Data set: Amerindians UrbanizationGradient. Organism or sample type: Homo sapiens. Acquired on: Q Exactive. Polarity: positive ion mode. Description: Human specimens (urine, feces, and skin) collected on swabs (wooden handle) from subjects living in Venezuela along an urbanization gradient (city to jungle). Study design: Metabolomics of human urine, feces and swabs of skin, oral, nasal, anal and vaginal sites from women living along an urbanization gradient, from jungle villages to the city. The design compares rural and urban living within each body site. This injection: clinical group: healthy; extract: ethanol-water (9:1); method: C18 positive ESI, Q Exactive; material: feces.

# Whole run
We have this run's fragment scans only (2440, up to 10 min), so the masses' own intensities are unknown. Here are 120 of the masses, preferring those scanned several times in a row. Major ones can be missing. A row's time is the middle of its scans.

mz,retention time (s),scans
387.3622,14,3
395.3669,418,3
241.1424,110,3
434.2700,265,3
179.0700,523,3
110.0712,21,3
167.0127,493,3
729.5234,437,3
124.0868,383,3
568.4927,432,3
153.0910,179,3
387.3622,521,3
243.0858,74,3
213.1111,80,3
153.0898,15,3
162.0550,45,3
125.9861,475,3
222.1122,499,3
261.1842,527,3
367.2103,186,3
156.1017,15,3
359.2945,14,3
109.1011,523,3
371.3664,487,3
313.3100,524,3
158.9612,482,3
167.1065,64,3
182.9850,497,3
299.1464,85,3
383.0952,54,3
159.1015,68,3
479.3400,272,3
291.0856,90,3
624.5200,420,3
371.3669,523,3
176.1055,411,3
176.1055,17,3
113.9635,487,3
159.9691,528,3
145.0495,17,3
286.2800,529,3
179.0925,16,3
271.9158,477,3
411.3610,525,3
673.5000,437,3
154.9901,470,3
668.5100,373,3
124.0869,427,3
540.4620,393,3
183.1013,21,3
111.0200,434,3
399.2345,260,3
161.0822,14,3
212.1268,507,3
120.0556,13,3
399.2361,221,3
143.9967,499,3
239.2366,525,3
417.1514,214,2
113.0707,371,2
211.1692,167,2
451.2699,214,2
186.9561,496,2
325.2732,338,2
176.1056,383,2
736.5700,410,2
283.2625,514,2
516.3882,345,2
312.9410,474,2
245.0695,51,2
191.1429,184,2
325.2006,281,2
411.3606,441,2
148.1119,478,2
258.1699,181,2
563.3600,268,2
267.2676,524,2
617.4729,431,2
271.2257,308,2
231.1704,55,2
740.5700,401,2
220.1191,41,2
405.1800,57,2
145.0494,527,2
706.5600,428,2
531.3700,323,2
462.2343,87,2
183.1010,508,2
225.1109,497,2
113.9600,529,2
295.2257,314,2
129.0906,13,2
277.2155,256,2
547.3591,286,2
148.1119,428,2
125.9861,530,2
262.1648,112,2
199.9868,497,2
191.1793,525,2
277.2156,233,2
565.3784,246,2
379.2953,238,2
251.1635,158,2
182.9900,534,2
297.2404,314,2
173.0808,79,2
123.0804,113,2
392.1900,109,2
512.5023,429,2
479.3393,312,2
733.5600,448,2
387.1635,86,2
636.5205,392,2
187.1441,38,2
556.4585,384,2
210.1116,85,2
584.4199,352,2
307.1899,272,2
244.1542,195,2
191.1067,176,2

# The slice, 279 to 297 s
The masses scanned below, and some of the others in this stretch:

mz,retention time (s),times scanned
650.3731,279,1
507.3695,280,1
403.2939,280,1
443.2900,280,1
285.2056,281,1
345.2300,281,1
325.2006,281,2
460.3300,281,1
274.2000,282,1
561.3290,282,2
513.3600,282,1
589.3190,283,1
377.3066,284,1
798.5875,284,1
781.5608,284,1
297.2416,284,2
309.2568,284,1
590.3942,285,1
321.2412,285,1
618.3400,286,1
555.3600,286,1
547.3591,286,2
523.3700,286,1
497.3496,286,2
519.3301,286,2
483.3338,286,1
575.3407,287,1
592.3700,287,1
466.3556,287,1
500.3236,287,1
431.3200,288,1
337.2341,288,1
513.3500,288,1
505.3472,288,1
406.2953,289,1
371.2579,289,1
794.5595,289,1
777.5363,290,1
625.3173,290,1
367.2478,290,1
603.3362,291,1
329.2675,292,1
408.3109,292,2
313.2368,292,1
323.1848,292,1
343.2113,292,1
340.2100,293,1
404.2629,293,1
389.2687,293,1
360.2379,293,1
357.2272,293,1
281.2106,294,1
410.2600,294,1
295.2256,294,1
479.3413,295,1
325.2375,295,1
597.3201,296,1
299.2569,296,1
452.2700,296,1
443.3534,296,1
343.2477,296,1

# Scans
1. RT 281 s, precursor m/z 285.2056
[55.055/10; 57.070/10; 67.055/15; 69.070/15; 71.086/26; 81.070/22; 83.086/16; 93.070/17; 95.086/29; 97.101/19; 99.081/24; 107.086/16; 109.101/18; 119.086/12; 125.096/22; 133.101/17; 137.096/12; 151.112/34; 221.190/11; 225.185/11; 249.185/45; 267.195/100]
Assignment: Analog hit: FA 18:2;O3 | [M+H-H2O]+ | delta -26.0157 | -C2H2. That gives C16H29O4+. The scaffold is a hypothesis.
Assigned peaks:
  55.055 C4H7+
  57.070 C4H9+
  67.055 C5H7+
  69.070 C5H9+
  71.086 C5H11+
  81.070 C6H9+
  83.086 C6H11+
  93.070 C7H9+
  95.086 C7H11+
  97.101 C7H13+
  99.081 C6H11O+
  107.086 C8H11+
  109.101 C8H13+
  119.086 C9H11+
  137.096 C9H13O+
  151.112 C10H15O+
  249.185 C16H25O2+ (loss of 2 H2O)
  267.195 C16H27O3+ (loss of H2O)

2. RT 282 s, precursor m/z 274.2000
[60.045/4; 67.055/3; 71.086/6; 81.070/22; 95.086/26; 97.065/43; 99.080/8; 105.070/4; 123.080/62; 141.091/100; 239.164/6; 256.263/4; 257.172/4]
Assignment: C14H28NO4+; most likely C14H24O4 as [M+NH4]+. No structure assigned. (p = 0.99).
Assigned peaks:
  71.086 C5H11+
  81.070 C6H9+
  95.086 C7H11+
  97.065 C6H9O+
  99.080 C6H11O+
  141.091 C8H13O2+
  239.164 C14H23O3+ (loss of H2O + NH3)

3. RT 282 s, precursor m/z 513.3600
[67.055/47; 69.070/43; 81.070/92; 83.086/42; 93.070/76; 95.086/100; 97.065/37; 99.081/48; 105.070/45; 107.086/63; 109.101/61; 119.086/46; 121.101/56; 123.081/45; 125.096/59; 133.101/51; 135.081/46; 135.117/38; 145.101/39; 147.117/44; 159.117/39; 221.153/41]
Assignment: Tentative composition C32H49O5+. Another ion of the same compound would help confirm this. (p = 0.84).
Assigned peaks:
  67.055 C5H7+
  69.070 C5H9+
  81.070 C6H9+
  83.086 C6H11+
  93.070 C7H9+
  95.086 C7H11+
  97.065 C6H9O+
  99.081 C6H11O+
  105.070 C8H9+
  107.086 C8H11+
  109.101 C8H13+
  119.086 C9H11+
  135.081 C9H11O+
  145.101 C11H13+
  147.117 C11H15+
  159.117 C12H15+
  221.153 C14H21O2+

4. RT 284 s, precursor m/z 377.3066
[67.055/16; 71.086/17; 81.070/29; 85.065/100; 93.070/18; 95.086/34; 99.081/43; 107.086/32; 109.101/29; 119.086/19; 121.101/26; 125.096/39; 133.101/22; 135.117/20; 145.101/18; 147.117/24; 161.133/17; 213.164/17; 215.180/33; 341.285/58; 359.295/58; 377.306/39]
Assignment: Ion formula C24H41O3+; adduct and structure open. (p = 1.00).
Ranked candidates for C24H40O3 [M+H]+:
  0.15 CC(CCCO)C1CCC2=C3CCC4CC(O)CCC4(C)C3CC(O)C21C
  0.85 something else
Assigned peaks:
  67.055 C5H7+
  71.086 C5H11+
  81.070 C6H9+
  85.065 C5H9O+
  93.070 C7H9+
  95.086 C7H11+
  99.081 C6H11O+
  107.086 C8H11+
  109.101 C8H13+
  119.086 C9H11+
  145.101 C11H13+
  147.117 C11H15+
  161.133 C12H17+
  215.180 C16H23+
  341.285 C24H37O+ (loss of 2 H2O)
  359.295 C24H39O2+ (loss of H2O)
  377.306 C24H41O3+ (precursor)

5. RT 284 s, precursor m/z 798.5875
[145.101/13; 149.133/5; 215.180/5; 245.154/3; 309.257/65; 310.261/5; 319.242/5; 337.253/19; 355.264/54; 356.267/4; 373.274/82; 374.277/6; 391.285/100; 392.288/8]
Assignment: Likely 12-Ketolithocholic acid, CC(CCC(=O)O)C1CCC2C3CCC4CC(O)CCC4(C)C3CC(=O)C12C or a close isomer (C24H38O4, [2M+NH4]+). (p = 0.78). Class: Steroids and steroid derivatives. Another ion of the same compound would help confirm this.
Assigned peaks:
  145.101 C11H13+
  149.133 C11H17+
  215.180 C16H23+
  309.257 C23H33+
  319.242 C24H31+
  337.253 C24H33O+
  355.264 C24H35O2+
  373.274 C24H37O3+
  391.285 C24H39O4+

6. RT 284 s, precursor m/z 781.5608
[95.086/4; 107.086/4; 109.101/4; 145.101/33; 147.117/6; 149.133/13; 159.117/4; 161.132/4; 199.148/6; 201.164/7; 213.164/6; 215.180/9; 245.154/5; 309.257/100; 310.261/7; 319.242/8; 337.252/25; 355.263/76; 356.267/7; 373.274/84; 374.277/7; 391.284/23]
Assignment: Elutes with scan 5, and together they fit one molecule, C24H38O4, as [2M+NH4]+ there and [2M+H]+ here. So this ion is probably C48H77O8+.
Assigned peaks:
  95.086 C7H11+
  107.086 C8H11+
  109.101 C8H13+
  145.101 C11H13+
  147.117 C11H15+
  149.133 C11H17+
  161.132 C12H17+
  199.148 C15H19+
  201.164 C15H21+
  213.164 C16H21+
  215.180 C16H23+
  245.154 C16H21O2+
  309.257 C23H33+
  319.242 C24H31+
  337.252 C24H33O+
  355.263 C24H35O2+
  373.274 C24H37O3+
  391.284 C24H39O4+

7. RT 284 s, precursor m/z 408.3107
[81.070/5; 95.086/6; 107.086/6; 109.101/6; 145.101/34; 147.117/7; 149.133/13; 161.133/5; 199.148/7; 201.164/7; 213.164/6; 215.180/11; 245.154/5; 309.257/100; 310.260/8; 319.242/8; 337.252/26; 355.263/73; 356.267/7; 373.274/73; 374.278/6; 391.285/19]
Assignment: C24H38O4, [M+NH4]+: 12-Ketolithocholic acid or an isomer (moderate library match). CC(CCC(=O)O)C1CCC2C3CCC4CC(O)CCC4(C)C3CC(=O)C12C.
Assigned peaks:
  81.070 C6H9+
  95.086 C7H11+
  107.086 C8H11+
  109.101 C8H13+
  145.101 C11H13+
  147.117 C11H15+
  149.133 C11H17+
  161.133 C12H17+
  199.148 C15H19+
  201.164 C15H21+
  213.164 C16H21+
  215.180 C16H23+
  309.257 C23H33+
  337.252 C24H33O+
  355.263 C24H35O2+ (loss of 2 H2O + NH3)
  373.274 C24H37O3+ (loss of H2O + NH3)
  391.285 C24H39O4+ (loss of NH3)

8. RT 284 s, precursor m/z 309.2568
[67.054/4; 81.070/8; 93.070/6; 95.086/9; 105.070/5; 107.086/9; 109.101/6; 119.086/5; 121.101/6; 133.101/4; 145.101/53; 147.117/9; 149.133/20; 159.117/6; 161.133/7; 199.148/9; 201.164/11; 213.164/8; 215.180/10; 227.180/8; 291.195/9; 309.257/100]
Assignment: Ion formula C23H33+; adduct and structure open. May be an in-source fragment. (p = 0.98).
Assigned peaks:
  67.054 C5H7+
  81.070 C6H9+
  93.070 C7H9+
  95.086 C7H11+
  105.070 C8H9+
  107.086 C8H11+
  109.101 C8H13+
  119.086 C9H11+
  145.101 C11H13+
  147.117 C11H15+
  149.133 C11H17+
  159.117 C12H15+
  161.133 C12H17+
  199.148 C15H19+
  201.164 C15H21+
  213.164 C16H21+ (loss of C7H12)
  215.180 C16H23+ (loss of C7H10)
  227.180 C17H23+ (loss of C6H10)
  309.257 C23H33+ (precursor)

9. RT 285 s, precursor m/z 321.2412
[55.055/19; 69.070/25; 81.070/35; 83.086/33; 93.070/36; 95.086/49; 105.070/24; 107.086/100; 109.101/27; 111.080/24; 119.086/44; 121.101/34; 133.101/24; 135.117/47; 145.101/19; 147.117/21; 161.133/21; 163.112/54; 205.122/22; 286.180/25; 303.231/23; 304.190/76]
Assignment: Ion formula C20H33O3+; adduct and structure open. (p = 1.00).
Assigned peaks:
  55.055 C4H7+
  69.070 C5H9+
  81.070 C6H9+
  83.086 C6H11+
  93.070 C7H9+
  95.086 C7H11+
  105.070 C8H9+
  107.086 C8H11+
  109.101 C8H13+
  111.080 C7H11O+
  119.086 C9H11+
  145.101 C11H13+
  147.117 C11H15+
  161.133 C12H17+
  163.112 C11H15O+
  205.122 C13H17O2+
  303.231 C20H31O2+ (loss of H2O)

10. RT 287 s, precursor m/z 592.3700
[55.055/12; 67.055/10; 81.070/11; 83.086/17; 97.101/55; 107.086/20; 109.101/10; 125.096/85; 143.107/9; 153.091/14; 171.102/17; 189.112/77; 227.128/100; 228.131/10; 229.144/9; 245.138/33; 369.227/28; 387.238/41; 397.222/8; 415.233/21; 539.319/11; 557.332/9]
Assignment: C29H54NO11+; most likely C29H50O11 as [M+NH4]+. No structure assigned. (p = 0.99).
Assigned peaks:
  55.055 C4H7+
  67.055 C5H7+
  81.070 C6H9+
  83.086 C6H11+
  97.101 C7H13+
  107.086 C8H11+
  109.101 C8H13+
  143.107 C8H15O2+
  153.091 C9H13O2+
  171.102 C9H15O3+
  189.112 C9H17O4+
  227.128 C12H19O4+
  229.144 C12H21O4+
  245.138 C12H21O5+
  369.227 C20H33O6+
  387.238 C20H35O7+
  415.233 C21H35O8+
  539.319 C29H47O9+ (loss of 2 H2O + NH3)
  557.332 C29H49O10+ (loss of H2O + NH3)

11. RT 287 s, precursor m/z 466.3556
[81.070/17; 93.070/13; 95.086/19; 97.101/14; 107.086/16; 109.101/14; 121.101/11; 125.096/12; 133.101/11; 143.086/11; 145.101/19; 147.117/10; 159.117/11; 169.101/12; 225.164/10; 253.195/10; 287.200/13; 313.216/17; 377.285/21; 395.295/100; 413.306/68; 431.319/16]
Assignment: C27H48NO5+; most likely C27H44O5 as [M+NH4]+. No structure assigned. (p = 0.94).
Ranked candidates for C27H44O5 [M+NH4]+:
  0.15 3alpha,12alpha-Dihydroxy-7-oxo-5beta-cholestan-26-oic acid, CC(CCCC(C)C1CCC2C3C(=O)CC4CC(O)CCC4(C)C3CC(O)C12C)C(=O)O
  0.04 CC1(C)CCC(C(C)(O)C2CCC3(O)C4=CCC5CC(O)C(O)CC5(C)C4CCC23C)O1
  0.81 something else
Assigned peaks:
  81.070 C6H9+
  93.070 C7H9+
  95.086 C7H11+
  97.101 C7H13+
  107.086 C8H11+
  109.101 C8H13+
  143.086 C11H11+
  145.101 C11H13+
  147.117 C11H15+
  159.117 C12H15+
  169.101 C13H13+
  225.164 C17H21+
  253.195 C19H25+
  377.285 C27H37O+
  395.295 C27H39O2+
  413.306 C27H41O3+ (loss of 2 H2O + NH3)

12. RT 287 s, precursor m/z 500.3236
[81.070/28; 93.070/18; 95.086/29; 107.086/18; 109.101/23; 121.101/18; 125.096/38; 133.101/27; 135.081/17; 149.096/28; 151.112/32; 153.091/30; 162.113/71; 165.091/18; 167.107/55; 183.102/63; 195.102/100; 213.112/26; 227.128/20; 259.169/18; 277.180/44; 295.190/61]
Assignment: Ion formula C26H46NO8+; adduct and structure open. (p = 0.98).
Assigned peaks:
  81.070 C6H9+
  93.070 C7H9+
  95.086 C7H11+
  107.086 C8H11+
  109.101 C8H13+
  135.081 C9H11O+
  149.096 C10H13O+
  151.112 C10H15O+
  153.091 C9H13O2+
  162.113 C7H16NO3+
  165.091 C10H13O2+
  167.107 C10H15O2+
  183.102 C10H15O3+
  195.102 C11H15O3+
  213.112 C11H17O4+
  227.128 C12H19O4+
  259.169 C17H23O2+
  277.180 C17H25O3+
  295.190 C17H27O4+

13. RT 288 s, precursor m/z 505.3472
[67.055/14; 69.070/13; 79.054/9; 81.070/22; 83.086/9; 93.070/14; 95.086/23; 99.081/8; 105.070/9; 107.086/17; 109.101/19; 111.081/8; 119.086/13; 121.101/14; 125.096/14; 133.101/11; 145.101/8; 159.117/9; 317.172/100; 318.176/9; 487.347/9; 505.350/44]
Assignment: By mass alone: 159.117 C12H15+, 145.101 C11H13+, 119.086 C9H11+, 111.081 C7H11O+, 109.101 C8H13+, 107.086 C8H11+, 105.070 C8H9+, 99.081 C6H11O+, 95.086 C7H11+, 93.070 C7H9+, 83.086 C6H11+, 81.070 C6H9+, 79.054 C6H7+, 69.070 C5H9+, 67.055 C5H7+. Tentative formulas, best first: C25H49N2O8+, score 0.30. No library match.

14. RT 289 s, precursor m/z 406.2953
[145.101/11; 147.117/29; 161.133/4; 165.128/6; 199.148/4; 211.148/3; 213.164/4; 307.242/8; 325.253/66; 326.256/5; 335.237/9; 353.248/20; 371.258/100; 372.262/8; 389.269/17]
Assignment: Ion formula C24H40NO4+; adduct and structure open. (p = 1.00).
Assigned peaks:
  145.101 C11H13+
  147.117 C11H15+
  165.128 C11H17O+
  199.148 C15H19+
  307.242 C23H31+
  325.253 C23H33O+
  335.237 C24H31O+
  353.248 C24H33O2+ (loss of 2 H2O + NH3)
  371.258 C24H35O3+ (loss of H2O + NH3)
  389.269 C24H37O4+ (loss of NH3)

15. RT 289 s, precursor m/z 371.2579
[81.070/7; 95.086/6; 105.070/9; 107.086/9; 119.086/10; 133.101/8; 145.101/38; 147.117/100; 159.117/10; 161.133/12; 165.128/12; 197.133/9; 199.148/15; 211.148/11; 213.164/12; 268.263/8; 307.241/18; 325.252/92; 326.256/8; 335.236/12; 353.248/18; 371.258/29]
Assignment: Ion formula C24H35O3+; adduct and structure open. (p = 1.00). Class: Steroids and steroid derivatives.
Assigned peaks:
  81.070 C6H9+
  95.086 C7H11+
  105.070 C8H9+
  107.086 C8H11+
  119.086 C9H11+
  145.101 C11H13+
  147.117 C11H15+
  159.117 C12H15+
  161.133 C12H17+
  165.128 C11H17O+
  197.133 C15H17+
  199.148 C15H19+
  211.148 C16H19+
  213.164 C16H21+
  307.241 C23H31+ (loss of CH2O2 + H2O)
  325.252 C23H33O+ (loss of CH2O2)
  335.236 C24H31O+ (loss of 2 H2O)
  353.248 C24H33O2+ (loss of H2O)
  371.258 C24H35O3+ (precursor)

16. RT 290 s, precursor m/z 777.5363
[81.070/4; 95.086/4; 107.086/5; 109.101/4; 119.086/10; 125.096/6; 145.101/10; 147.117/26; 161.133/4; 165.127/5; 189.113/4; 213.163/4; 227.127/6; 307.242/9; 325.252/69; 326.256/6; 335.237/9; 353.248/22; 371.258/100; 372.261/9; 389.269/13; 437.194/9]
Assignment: By mass alone: 165.127 C11H17O+, 147.117 C11H15+, 145.101 C11H13+, 119.086 C9H11+. Formula: undetermined. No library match.

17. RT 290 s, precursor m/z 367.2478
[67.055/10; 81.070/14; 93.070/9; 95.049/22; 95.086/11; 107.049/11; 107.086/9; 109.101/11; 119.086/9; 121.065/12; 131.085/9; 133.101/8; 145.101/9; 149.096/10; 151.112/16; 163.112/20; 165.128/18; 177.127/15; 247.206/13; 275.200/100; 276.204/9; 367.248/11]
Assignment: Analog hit: FA 18:2;O3 | [M+H-H2O]+ | delta +56.0262 | +C3H4O. Ion formula C21H35O5+. Treat the relationship as a lead only.
Assigned peaks:
  67.055 C5H7+
  81.070 C6H9+
  93.070 C7H9+
  95.049 C6H7O+
  95.086 C7H11+
  107.086 C8H11+
  109.101 C8H13+
  119.086 C9H11+
  131.085 C10H11+
  145.101 C11H13+
  149.096 C10H13O+
  151.112 C10H15O+
  163.112 C11H15O+
  165.128 C11H17O+
  177.127 C12H17O+
  275.200 C18H27O2+ (loss of C3H8O3)
  367.248 C21H35O5+ (precursor)

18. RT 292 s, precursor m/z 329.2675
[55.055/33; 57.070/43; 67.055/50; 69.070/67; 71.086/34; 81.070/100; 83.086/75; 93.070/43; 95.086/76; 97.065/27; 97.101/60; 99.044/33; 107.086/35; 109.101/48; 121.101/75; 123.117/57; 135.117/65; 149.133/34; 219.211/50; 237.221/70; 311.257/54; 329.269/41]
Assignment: Lipid MG 16:1 (C19H36O4, [M+H]+); chains and positions are not fixed. (p = 0.97).
Assigned peaks:
  55.055 C4H7+
  57.070 C4H9+
  67.055 C5H7+
  69.070 C5H9+
  71.086 C5H11+
  81.070 C6H9+
  83.086 C6H11+
  93.070 C7H9+
  95.086 C7H11+
  97.065 C6H9O+
  97.101 C7H13+
  99.044 C5H7O2+
  107.086 C8H11+
  109.101 C8H13+
  123.117 C9H15+
  149.133 C11H17+
  219.211 C16H27+
  237.221 C16H29O+ (loss of C3H8O3)
  311.257 C19H35O3+ (loss of H2O)
  329.269 C19H37O4+ (precursor)

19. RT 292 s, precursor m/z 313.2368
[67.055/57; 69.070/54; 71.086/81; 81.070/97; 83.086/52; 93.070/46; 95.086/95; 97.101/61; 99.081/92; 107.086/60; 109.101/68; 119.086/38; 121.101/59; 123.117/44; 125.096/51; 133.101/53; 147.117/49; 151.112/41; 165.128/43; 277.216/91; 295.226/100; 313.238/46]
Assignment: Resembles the [M+H]+ spectrum of FA 18:3;O (m/z 295.2268); the precursor differs by +H2O. Ion formula C18H33O4+. Suggests water added: a hydrated form, or a less dehydrated ion of the same compound. The link is tentative.
Assigned peaks:
  67.055 C5H7+
  69.070 C5H9+
  71.086 C5H11+
  81.070 C6H9+
  83.086 C6H11+
  93.070 C7H9+
  95.086 C7H11+
  97.101 C7H13+
  99.081 C6H11O+
  107.086 C8H11+
  109.101 C8H13+
  119.086 C9H11+
  123.117 C9H15+
  147.117 C11H15+
  151.112 C10H15O+
  165.128 C11H17O+
  277.216 C18H29O2+ (loss of 2 H2O)
  295.226 C18H31O3+ (loss of H2O)
  313.238 C18H33O4+ (precursor)

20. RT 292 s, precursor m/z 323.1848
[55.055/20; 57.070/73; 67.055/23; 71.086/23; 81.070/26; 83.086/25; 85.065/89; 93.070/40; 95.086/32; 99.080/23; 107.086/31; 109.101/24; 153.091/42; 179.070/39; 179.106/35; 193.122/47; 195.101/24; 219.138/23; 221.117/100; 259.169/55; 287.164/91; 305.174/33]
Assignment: Ion formula C18H27O5+; adduct and structure open. Another ion of the same compound would help confirm this. (p = 0.95).
Assigned peaks:
  55.055 C4H7+
  57.070 C4H9+
  67.055 C5H7+
  71.086 C5H11+
  81.070 C6H9+
  83.086 C6H11+
  85.065 C5H9O+
  93.070 C7H9+
  95.086 C7H11+
  99.080 C6H11O+
  107.086 C8H11+
  109.101 C8H13+
  153.091 C9H13O2+
  179.070 C10H11O3+
  179.106 C11H15O2+
  193.122 C12H17O2+
  195.101 C11H15O3+
  219.138 C14H19O2+
  221.117 C13H17O3+
  259.169 C17H23O2+ (loss of CH2O2 + H2O)
  287.164 C18H23O3+ (loss of 2 H2O)
  305.174 C18H25O4+ (loss of H2O)

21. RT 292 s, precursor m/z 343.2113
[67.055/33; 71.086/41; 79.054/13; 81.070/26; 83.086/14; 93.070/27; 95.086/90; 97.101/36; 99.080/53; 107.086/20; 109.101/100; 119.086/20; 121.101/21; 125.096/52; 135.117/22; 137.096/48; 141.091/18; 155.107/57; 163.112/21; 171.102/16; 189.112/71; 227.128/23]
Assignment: Ion formula C18H31O6+; adduct and structure open. (p = 0.96).
Assigned peaks:
  67.055 C5H7+
  71.086 C5H11+
  79.054 C6H7+
  81.070 C6H9+
  83.086 C6H11+
  93.070 C7H9+
  95.086 C7H11+
  97.101 C7H13+
  99.080 C6H11O+
  107.086 C8H11+
  109.101 C8H13+
  119.086 C9H11+
  137.096 C9H13O+
  141.091 C8H13O2+
  155.107 C9H15O2+
  163.112 C11H15O+
  171.102 C9H15O3+
  189.112 C9H17O4+
  227.128 C12H19O4+

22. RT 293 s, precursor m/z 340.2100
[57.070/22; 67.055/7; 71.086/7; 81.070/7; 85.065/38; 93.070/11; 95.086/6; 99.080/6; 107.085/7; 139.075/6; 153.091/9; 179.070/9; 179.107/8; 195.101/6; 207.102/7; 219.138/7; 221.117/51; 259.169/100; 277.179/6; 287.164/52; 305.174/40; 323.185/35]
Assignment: C18H30NO5+; most likely C18H26O5 as [M+NH4]+. No structure assigned. (p = 0.98).
Assigned peaks:
  57.070 C4H9+
  67.055 C5H7+
  71.086 C5H11+
  81.070 C6H9+
  85.065 C5H9O+
  93.070 C7H9+
  95.086 C7H11+
  99.080 C6H11O+
  107.085 C8H11+
  139.075 C8H11O2+
  153.091 C9H13O2+
  179.070 C10H11O3+
  179.107 C11H15O2+
  195.101 C11H15O3+
  207.102 C12H15O3+
  219.138 C14H19O2+
  221.117 C13H17O3+
  259.169 C17H23O2+
  277.179 C17H25O3+ (loss of CH5NO2)
  287.164 C18H23O3+ (loss of 2 H2O + NH3)
  305.174 C18H25O4+ (loss of H2O + NH3)
  323.185 C18H27O5+ (loss of NH3)

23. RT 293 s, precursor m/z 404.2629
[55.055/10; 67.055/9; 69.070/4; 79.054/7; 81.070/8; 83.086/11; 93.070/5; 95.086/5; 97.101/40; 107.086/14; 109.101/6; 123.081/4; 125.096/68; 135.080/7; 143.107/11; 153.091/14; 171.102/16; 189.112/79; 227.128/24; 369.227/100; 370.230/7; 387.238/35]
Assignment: C20H38NO7+; most likely C20H34O7 as [M+NH4]+. No structure assigned. (p = 0.96).
Assigned peaks:
  55.055 C4H7+
  67.055 C5H7+
  79.054 C6H7+
  81.070 C6H9+
  83.086 C6H11+
  93.070 C7H9+
  95.086 C7H11+
  97.101 C7H13+
  107.086 C8H11+
  109.101 C8H13+
  135.080 C9H11O+
  143.107 C8H15O2+
  153.091 C9H13O2+
  171.102 C9H15O3+
  189.112 C9H17O4+
  227.128 C12H19O4+
  369.227 C20H33O6+ (loss of H2O + NH3)
  387.238 C20H35O7+ (loss of NH3)

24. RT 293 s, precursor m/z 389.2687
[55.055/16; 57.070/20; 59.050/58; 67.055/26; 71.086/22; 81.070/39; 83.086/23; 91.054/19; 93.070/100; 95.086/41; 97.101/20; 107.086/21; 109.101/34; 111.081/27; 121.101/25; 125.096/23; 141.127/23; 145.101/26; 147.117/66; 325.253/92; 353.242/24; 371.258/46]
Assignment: Ion formula C24H37O4+; adduct and structure open. (p = 1.00).
Assigned peaks:
  55.055 C4H7+
  57.070 C4H9+
  59.050 C3H7O+
  67.055 C5H7+
  71.086 C5H11+
  81.070 C6H9+
  83.086 C6H11+
  91.054 C7H7+
  93.070 C7H9+
  95.086 C7H11+
  97.101 C7H13+
  107.086 C8H11+
  109.101 C8H13+
  111.081 C7H11O+
  141.127 C9H17O+
  145.101 C11H13+
  147.117 C11H15+
  325.253 C23H33O+ (loss of CH2O2 + H2O)
  371.258 C24H35O3+ (loss of H2O)

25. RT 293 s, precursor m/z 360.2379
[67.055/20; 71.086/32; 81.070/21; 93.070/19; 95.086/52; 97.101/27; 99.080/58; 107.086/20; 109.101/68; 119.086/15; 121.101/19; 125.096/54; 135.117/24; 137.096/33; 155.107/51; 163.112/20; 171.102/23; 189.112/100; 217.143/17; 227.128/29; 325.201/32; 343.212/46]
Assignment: C18H34NO6+; most likely C18H30O6 as [M+NH4]+. No structure assigned. (p = 0.94).
Assigned peaks:
  67.055 C5H7+
  71.086 C5H11+
  81.070 C6H9+
  93.070 C7H9+
  95.086 C7H11+
  97.101 C7H13+
  99.080 C6H11O+
  107.086 C8H11+
  109.101 C8H13+
  119.086 C9H11+
  137.096 C9H13O+
  155.107 C9H15O2+
  163.112 C11H15O+
  171.102 C9H15O3+
  189.112 C9H17O4+
  217.143 C11H21O4+
  227.128 C12H19O4+
  325.201 C18H29O5+ (loss of H2O + NH3)
  343.212 C18H31O6+ (loss of NH3)

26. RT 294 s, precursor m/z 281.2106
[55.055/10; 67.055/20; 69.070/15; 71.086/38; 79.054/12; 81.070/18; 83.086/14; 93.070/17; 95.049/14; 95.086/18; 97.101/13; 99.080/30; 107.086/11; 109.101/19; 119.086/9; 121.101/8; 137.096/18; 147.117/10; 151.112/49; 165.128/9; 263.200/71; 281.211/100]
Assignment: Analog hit: FA 18:2;O3 | [M+H-2H2O]+ | delta -12.0000 | -C. That gives C17H29O3+. The link is tentative.
Assigned peaks:
  55.055 C4H7+
  67.055 C5H7+
  69.070 C5H9+
  71.086 C5H11+
  79.054 C6H7+
  81.070 C6H9+
  83.086 C6H11+
  93.070 C7H9+
  95.049 C6H7O+
  95.086 C7H11+
  97.101 C7H13+
  107.086 C8H11+
  109.101 C8H13+
  119.086 C9H11+
  137.096 C9H13O+
  147.117 C11H15+
  151.112 C10H15O+
  263.200 C17H27O2+ (loss of H2O)
  281.211 C17H29O3+ (precursor)

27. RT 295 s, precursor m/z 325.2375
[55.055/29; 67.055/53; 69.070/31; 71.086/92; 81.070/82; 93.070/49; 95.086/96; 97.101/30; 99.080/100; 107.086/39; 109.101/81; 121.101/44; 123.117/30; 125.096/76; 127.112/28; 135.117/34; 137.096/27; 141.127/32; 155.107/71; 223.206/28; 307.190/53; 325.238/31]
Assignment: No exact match. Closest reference: FA 18:3;O ([M+H]+ 295.2268), shifted by +30.0106 (+CH2O). So [M+H]+ of C19H32O4. The formula is firmer than the structure.
Assigned peaks:
  55.055 C4H7+
  67.055 C5H7+
  69.070 C5H9+
  71.086 C5H11+
  81.070 C6H9+
  93.070 C7H9+
  95.086 C7H11+
  97.101 C7H13+
  99.080 C6H11O+
  107.086 C8H11+
  109.101 C8H13+
  123.117 C9H15+
  127.112 C8H15O+
  137.096 C9H13O+
  155.107 C9H15O2+
  325.238 C19H33O4+ (precursor)

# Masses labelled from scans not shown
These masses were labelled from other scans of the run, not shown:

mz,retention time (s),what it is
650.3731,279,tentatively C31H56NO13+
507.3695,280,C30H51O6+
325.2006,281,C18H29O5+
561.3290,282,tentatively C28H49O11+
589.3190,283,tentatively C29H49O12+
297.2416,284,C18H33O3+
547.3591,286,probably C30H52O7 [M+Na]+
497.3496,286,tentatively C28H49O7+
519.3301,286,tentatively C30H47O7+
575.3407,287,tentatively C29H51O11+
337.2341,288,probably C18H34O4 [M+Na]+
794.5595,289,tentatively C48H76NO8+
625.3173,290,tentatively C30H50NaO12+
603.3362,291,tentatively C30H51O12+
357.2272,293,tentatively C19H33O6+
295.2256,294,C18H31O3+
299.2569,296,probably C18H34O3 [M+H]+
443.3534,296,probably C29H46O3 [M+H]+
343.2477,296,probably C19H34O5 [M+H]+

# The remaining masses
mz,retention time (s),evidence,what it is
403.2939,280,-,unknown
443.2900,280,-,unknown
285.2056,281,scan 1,C16H29O4+
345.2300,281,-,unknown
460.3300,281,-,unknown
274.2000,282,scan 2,probably C14H24O4 [M+NH4]+
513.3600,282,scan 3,tentatively C32H49O5+
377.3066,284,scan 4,C24H41O3+
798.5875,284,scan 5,"likely 12-Ketolithocholic acid or an isomer, C24H38O4 [2M+NH4]+"
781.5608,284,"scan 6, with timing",probably [2M+H]+ of the molecule that gives 798.5875 (likely 12-Ketolithocholic acid or an isomer)
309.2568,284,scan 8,probably C23H33+
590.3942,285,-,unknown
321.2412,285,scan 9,C20H33O3+
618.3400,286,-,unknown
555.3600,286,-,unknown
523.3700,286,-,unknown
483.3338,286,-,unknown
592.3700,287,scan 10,probably C29H50O11 [M+NH4]+
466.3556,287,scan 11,probably C27H44O5 [M+NH4]+
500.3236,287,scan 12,C26H46NO8+
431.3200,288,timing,probably [M+H-H2O]+ of the molecule that gives 466.3556 (C27H44O5)
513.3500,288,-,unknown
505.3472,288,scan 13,unknown
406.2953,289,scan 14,C24H40NO4+
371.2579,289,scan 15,C24H35O3+
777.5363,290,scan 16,unknown
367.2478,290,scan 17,C21H35O5+
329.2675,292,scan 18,"MG 16:1, C19H36O4 [M+H]+"
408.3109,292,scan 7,"tentatively 12-Ketolithocholic acid or an isomer, C24H38O4 [M+NH4]+"
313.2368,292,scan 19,C18H33O4+
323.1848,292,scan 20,probably C18H27O5+
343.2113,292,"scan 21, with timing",probably [M+H]+ of the molecule that gives 360.2379 (C18H30O6)
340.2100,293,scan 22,probably C18H26O5 [M+NH4]+
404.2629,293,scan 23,probably C20H34O7 [M+NH4]+
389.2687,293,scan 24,C24H37O4+
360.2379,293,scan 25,probably C18H30O6 [M+NH4]+
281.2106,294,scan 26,C17H29O3+
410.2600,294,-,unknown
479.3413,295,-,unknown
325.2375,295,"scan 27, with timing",probably [M+H-H2O]+ of the molecule that gives 343.2477 (C19H34O5)
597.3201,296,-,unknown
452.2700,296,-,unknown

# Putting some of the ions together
- At 284 s, 2 masses probably come from one molecule, likely 12-Ketolithocholic acid or an isomer (C24H38O4): 798.5875 [2M+NH4]+ and 781.5608 [2M+H]+.
- At 287 s, 2 masses probably come from one molecule, C27H44O5: 466.3556 [M+NH4]+ and 431.3200 [M+H-H2O]+.
- At 293 s, 2 masses probably come from one molecule, C18H30O6: 360.2379 [M+NH4]+ and 343.2113 [M+H]+.
- At 296 s, 2 masses probably come from one molecule, C19H34O5: 343.2477 [M+H]+ and 325.2375 [M+H-H2O]+.